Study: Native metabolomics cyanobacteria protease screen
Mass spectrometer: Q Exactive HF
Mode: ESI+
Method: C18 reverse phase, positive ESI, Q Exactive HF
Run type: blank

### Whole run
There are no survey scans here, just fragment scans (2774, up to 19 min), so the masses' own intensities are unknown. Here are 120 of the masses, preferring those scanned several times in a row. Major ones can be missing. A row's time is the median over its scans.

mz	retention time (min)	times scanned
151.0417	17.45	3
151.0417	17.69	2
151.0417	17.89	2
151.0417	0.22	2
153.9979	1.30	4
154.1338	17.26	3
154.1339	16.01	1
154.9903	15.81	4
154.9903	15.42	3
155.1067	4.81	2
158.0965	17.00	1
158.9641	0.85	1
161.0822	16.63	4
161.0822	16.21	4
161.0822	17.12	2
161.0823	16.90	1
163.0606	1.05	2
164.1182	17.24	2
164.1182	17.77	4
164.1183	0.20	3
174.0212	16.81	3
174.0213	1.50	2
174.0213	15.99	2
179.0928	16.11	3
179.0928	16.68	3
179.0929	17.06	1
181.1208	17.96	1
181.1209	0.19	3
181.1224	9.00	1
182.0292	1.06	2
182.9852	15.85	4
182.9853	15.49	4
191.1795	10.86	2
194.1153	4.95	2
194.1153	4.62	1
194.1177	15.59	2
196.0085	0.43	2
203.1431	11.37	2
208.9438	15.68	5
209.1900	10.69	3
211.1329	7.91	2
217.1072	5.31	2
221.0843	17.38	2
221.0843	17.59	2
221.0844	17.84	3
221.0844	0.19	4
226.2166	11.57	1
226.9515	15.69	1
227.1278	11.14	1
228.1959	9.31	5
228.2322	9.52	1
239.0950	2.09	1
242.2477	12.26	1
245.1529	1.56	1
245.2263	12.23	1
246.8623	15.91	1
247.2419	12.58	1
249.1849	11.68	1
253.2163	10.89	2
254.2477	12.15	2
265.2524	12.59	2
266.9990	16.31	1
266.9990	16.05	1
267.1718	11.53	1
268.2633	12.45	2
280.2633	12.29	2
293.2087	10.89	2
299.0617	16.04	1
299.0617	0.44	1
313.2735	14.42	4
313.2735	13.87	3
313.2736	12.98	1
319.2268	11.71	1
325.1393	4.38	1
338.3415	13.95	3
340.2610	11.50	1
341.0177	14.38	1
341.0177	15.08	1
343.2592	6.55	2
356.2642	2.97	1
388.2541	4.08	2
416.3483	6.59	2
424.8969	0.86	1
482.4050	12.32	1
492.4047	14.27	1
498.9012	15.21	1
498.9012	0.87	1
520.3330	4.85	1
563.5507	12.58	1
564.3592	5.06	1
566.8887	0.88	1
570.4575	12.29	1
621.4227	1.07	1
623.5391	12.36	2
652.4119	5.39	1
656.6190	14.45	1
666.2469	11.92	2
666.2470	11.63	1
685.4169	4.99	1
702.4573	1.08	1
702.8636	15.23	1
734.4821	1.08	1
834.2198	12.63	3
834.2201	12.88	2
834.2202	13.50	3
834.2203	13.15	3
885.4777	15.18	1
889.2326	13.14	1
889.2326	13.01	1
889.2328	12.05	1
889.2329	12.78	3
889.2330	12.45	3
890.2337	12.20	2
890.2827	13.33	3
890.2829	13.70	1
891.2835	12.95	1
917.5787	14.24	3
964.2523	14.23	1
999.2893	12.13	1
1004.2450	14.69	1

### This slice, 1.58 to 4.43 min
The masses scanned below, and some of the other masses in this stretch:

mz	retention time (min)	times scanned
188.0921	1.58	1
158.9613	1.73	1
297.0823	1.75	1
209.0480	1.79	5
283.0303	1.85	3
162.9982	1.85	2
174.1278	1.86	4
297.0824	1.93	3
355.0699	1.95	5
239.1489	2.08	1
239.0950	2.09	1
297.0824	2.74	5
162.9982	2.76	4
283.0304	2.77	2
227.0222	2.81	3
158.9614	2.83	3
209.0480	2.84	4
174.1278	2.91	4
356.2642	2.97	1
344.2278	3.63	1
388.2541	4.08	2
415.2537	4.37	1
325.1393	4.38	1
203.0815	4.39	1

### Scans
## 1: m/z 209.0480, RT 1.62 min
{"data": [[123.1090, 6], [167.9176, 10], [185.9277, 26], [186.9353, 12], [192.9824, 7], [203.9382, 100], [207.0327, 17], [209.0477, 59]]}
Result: Likely inorganic or metal-containing ion.

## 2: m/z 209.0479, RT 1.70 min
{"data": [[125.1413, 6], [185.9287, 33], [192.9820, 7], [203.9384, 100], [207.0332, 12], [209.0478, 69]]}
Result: Likely inorganic or metal-containing ion.

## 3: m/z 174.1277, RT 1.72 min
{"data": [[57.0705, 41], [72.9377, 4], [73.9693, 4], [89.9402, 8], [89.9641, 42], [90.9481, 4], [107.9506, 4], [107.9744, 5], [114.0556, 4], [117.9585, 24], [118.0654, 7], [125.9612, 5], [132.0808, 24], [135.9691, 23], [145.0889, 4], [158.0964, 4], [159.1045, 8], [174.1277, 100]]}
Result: The ion is C12H16N+.

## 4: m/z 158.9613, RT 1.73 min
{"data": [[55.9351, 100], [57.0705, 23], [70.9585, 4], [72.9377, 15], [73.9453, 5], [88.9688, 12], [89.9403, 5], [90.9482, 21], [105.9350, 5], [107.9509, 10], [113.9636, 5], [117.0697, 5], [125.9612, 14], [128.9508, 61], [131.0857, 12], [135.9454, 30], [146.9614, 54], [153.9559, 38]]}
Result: Likely salt cluster ion.

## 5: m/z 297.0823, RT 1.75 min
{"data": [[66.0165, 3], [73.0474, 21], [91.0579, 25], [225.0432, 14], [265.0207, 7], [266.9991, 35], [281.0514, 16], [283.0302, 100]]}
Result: Reads as iron adduct ion (FeC10H25O4S+).

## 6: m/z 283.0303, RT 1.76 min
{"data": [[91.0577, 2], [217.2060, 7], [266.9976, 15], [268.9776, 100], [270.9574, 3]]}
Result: Likely inorganic or metal-containing ion.

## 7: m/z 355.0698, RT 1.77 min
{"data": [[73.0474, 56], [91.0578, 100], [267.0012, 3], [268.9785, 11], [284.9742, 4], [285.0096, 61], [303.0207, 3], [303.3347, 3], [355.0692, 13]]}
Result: Likely siloxane background ion.

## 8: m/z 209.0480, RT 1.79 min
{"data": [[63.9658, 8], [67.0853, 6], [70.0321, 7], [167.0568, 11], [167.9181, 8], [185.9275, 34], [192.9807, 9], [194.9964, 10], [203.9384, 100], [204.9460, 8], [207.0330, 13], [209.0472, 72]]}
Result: Likely inorganic or metal-containing ion.

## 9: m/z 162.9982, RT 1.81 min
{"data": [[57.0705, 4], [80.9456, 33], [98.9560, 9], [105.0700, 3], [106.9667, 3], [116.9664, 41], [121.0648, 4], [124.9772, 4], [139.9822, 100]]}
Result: Likely inorganic or metal-containing ion.

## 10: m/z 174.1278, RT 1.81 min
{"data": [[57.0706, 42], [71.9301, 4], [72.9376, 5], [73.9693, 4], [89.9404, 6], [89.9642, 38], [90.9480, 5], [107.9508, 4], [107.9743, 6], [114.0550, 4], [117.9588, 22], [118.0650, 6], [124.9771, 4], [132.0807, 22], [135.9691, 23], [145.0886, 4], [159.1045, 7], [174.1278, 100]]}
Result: Tentatively 2,2,4-Trimethyl-1,2-dihydroquinoline, CC1=CC(C)(C)Nc2ccccc21 (C12H15N, [M+H]+).

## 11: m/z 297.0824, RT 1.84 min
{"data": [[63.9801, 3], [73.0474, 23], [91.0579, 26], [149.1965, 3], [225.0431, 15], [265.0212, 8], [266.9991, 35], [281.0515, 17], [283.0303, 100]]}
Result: Reads as iron adduct ion (FeC10H25O4S+).

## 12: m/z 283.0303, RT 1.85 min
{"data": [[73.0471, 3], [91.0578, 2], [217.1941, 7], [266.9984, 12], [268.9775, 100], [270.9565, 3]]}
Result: Likely inorganic or metal-containing ion.

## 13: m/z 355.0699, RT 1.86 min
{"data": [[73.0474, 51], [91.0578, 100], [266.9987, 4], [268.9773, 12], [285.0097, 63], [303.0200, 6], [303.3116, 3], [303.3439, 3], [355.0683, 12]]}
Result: Likely siloxane background ion.

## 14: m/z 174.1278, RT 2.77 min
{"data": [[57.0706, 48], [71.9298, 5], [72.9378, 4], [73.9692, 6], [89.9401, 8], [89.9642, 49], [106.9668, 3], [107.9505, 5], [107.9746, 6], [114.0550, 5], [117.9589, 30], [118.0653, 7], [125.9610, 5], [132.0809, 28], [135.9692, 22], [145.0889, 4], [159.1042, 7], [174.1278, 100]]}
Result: The ion is C12H16N+.

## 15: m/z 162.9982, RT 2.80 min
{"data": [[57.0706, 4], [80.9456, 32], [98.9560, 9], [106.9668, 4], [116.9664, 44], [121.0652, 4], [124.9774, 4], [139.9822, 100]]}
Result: Likely inorganic or metal-containing ion.

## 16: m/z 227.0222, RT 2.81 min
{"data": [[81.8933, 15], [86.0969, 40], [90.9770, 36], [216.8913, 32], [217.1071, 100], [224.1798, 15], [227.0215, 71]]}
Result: Likely inorganic or metal-containing ion. A better scan would help confirm this.

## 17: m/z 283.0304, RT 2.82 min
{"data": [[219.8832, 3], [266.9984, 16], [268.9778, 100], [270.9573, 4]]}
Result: Likely inorganic or metal-containing ion.

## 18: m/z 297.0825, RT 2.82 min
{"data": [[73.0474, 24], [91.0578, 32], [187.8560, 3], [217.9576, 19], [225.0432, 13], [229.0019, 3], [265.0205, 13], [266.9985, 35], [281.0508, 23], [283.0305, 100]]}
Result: Reads as iron adduct ion (FeC10H25O4S+).

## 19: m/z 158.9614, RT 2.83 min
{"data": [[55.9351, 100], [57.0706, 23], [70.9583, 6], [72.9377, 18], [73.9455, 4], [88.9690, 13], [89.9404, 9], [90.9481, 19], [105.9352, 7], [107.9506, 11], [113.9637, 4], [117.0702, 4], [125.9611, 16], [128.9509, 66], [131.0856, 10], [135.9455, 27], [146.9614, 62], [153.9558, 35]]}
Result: Likely salt cluster ion.

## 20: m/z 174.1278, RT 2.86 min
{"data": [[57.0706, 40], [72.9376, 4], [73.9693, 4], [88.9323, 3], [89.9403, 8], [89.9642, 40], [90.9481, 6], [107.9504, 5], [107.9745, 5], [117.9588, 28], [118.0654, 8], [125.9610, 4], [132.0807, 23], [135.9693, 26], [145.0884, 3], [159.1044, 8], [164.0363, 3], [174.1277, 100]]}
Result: The ion is C12H16N+.

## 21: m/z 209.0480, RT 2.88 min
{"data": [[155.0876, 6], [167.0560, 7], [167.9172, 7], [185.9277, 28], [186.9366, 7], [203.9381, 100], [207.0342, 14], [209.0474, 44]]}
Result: Likely inorganic or metal-containing ion.

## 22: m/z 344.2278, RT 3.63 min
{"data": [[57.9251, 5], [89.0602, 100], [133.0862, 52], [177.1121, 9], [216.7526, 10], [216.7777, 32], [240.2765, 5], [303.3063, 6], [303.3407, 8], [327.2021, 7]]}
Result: heptaethylene glycol, OCCOCCOCCOCCOCCOCCOCCO; C14H30O8, [M+NH4]+. No standard was run.
Ranked candidates for C14H30O8 [M+NH4]+:
- heptaethylene glycol, OCCOCCOCCOCCOCCOCCOCCO 0.91
- none of these 0.09
Peak formulas, by exact mass:
- 89.0602 C4H9O2+ (piece *CCOCCO)
- 133.0862 C6H13O3+ (piece *CCOCCOCCO)
- 177.1121 C8H17O4+ (piece *CCOCCOCCOCCO)
- 327.2021 C14H31O8+ (NH3 lost)

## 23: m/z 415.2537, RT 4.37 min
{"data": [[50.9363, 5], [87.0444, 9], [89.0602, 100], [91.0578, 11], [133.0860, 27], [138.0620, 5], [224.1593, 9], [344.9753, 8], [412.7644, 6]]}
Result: Tentatively Nonaethylene glycol, OCCOCCOCCOCCOCCOCCOCCOCCOCCO (C18H38O10, [M+H]+).
Ranked candidates for C18H38O10 [M+H]+:
- Nonaethylene glycol, OCCOCCOCCOCCOCCOCCOCCOCCOCCO 0.62
- none of these 0.38
Peak formulas, by exact mass:
- 87.0444 C4H7O2+
- 89.0602 C4H9O2+
- 133.0860 C6H13O3+

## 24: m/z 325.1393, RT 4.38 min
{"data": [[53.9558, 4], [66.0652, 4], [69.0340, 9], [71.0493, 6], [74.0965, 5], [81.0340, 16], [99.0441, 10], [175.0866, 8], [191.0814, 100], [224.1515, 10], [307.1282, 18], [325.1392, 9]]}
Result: [M+H]+ of C15H20N2O6, probably Quinoxalinedione + 2Methyl +, Cc1cc2[nH]c(=O)c(=O)n(CC(O)C(O)C(O)CO)c2cc1C. Likely class: Diazanaphthalenes.
Ranked candidates for C15H20N2O6 [M+H]+:
- Quinoxalinedione + 2Methyl +, Cc1cc2[nH]c(=O)c(=O)n(CC(O)C(O)C(O)CO)c2cc1C 0.83
- none of these 0.17
Peak formulas, by exact mass:
- 69.0340 C4H5O+
- 71.0493 C4H7O+
- 74.0965 C4H12N+
- 81.0340 C5H5O+
- 99.0441 C5H7O2+
- 175.0866 C10H11N2O+ (C5H10O5 lost)
- 191.0814 C10H11N2O2+ (piece *n1c(=O)c(=O)[nH]c2cc(C)c(C)cc21)
- 325.1392 C15H21N2O6+ (precursor)

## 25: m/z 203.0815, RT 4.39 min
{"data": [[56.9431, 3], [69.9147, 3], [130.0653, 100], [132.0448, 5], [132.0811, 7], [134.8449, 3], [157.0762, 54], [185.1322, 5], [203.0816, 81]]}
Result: The ion is C11H11N2O2+. Likely class: Indoles and derivatives.
Ranked candidates for C11H10N2O2 [M+H]+:
- Imino-tryptophan, N=C(Cc1c[nH]c2ccccc12)C(=O)O 0.13
- N-(1H-indol-3-ylmethyl)-2-oxoacetamide, O=CC(=O)NCc1c[nH]c2ccccc12 0.08
- O=CN(C=O)Cc1c[nH]c2ccccc12 (in silico) 0.07
- N-(1H-indol-3-yl)-2-oxopropanamide, CC(=O)C(=O)Nc1c[nH]c2ccccc12 0.04
- none of these 0.68
Peak formulas, by exact mass:
- 130.0653 C9H8N+ (C2H3NO2 lost)
- 132.0448 C8H6NO+ (C3H5NO lost)
- 132.0811 C9H10N+ (C2HNO2 lost)
- 157.0762 C10H9N2+ (CH2O2 lost)
- 203.0816 C11H11N2O2+ (precursor)

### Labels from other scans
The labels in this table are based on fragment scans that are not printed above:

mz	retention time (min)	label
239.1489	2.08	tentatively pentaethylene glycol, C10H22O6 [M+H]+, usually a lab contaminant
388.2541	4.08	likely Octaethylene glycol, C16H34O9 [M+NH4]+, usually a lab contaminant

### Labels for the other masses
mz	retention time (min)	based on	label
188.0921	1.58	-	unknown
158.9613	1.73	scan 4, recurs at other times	probably a salt cluster ion (perhaps background, or a peak's tail)
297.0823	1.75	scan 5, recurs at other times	probably an iron adduct ion (perhaps background, or a peak's tail)
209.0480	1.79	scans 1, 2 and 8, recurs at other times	probably an inorganic or metal-containing ion (perhaps background, or a peak's tail)
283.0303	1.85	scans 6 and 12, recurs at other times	probably an inorganic or metal-containing ion (perhaps background, or a peak's tail)
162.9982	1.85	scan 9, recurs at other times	probably an inorganic or metal-containing ion (perhaps background, or a peak's tail)
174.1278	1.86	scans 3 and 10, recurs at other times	tentatively 2,2,4-Trimethyl-1,2-dihydroquinoline, C12H15N [M+H]+, usually a lab contaminant (perhaps background, or a peak's tail)
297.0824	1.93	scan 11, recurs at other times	probably an iron adduct ion (perhaps background, or a peak's tail)
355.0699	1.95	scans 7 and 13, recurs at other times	probably a siloxane background ion (perhaps background, or a peak's tail)
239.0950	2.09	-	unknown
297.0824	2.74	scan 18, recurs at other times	probably an iron adduct ion (perhaps background, or a peak's tail)
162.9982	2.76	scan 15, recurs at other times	probably an inorganic or metal-containing ion (perhaps background, or a peak's tail)
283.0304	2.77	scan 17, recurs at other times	probably an inorganic or metal-containing ion (perhaps background, or a peak's tail)
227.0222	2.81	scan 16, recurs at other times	probably an inorganic or metal-containing ion (perhaps background, or a peak's tail)
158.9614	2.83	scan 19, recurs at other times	probably a salt cluster ion (perhaps background, or a peak's tail)
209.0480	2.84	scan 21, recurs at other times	probably an inorganic or metal-containing ion (perhaps background, or a peak's tail)
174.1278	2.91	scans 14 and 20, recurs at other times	probably C12H16N+ (perhaps background, or a peak's tail)
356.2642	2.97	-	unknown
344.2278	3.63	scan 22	heptaethylene glycol, C14H30O8 [M+NH4]+, usually a lab contaminant
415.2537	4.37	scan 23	tentatively Nonaethylene glycol, C18H38O10 [M+H]+, usually a lab contaminant
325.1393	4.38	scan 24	likely Quinoxalinedione + 2Methyl +, C15H20N2O6 [M+H]+
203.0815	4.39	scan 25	C11H11N2O2+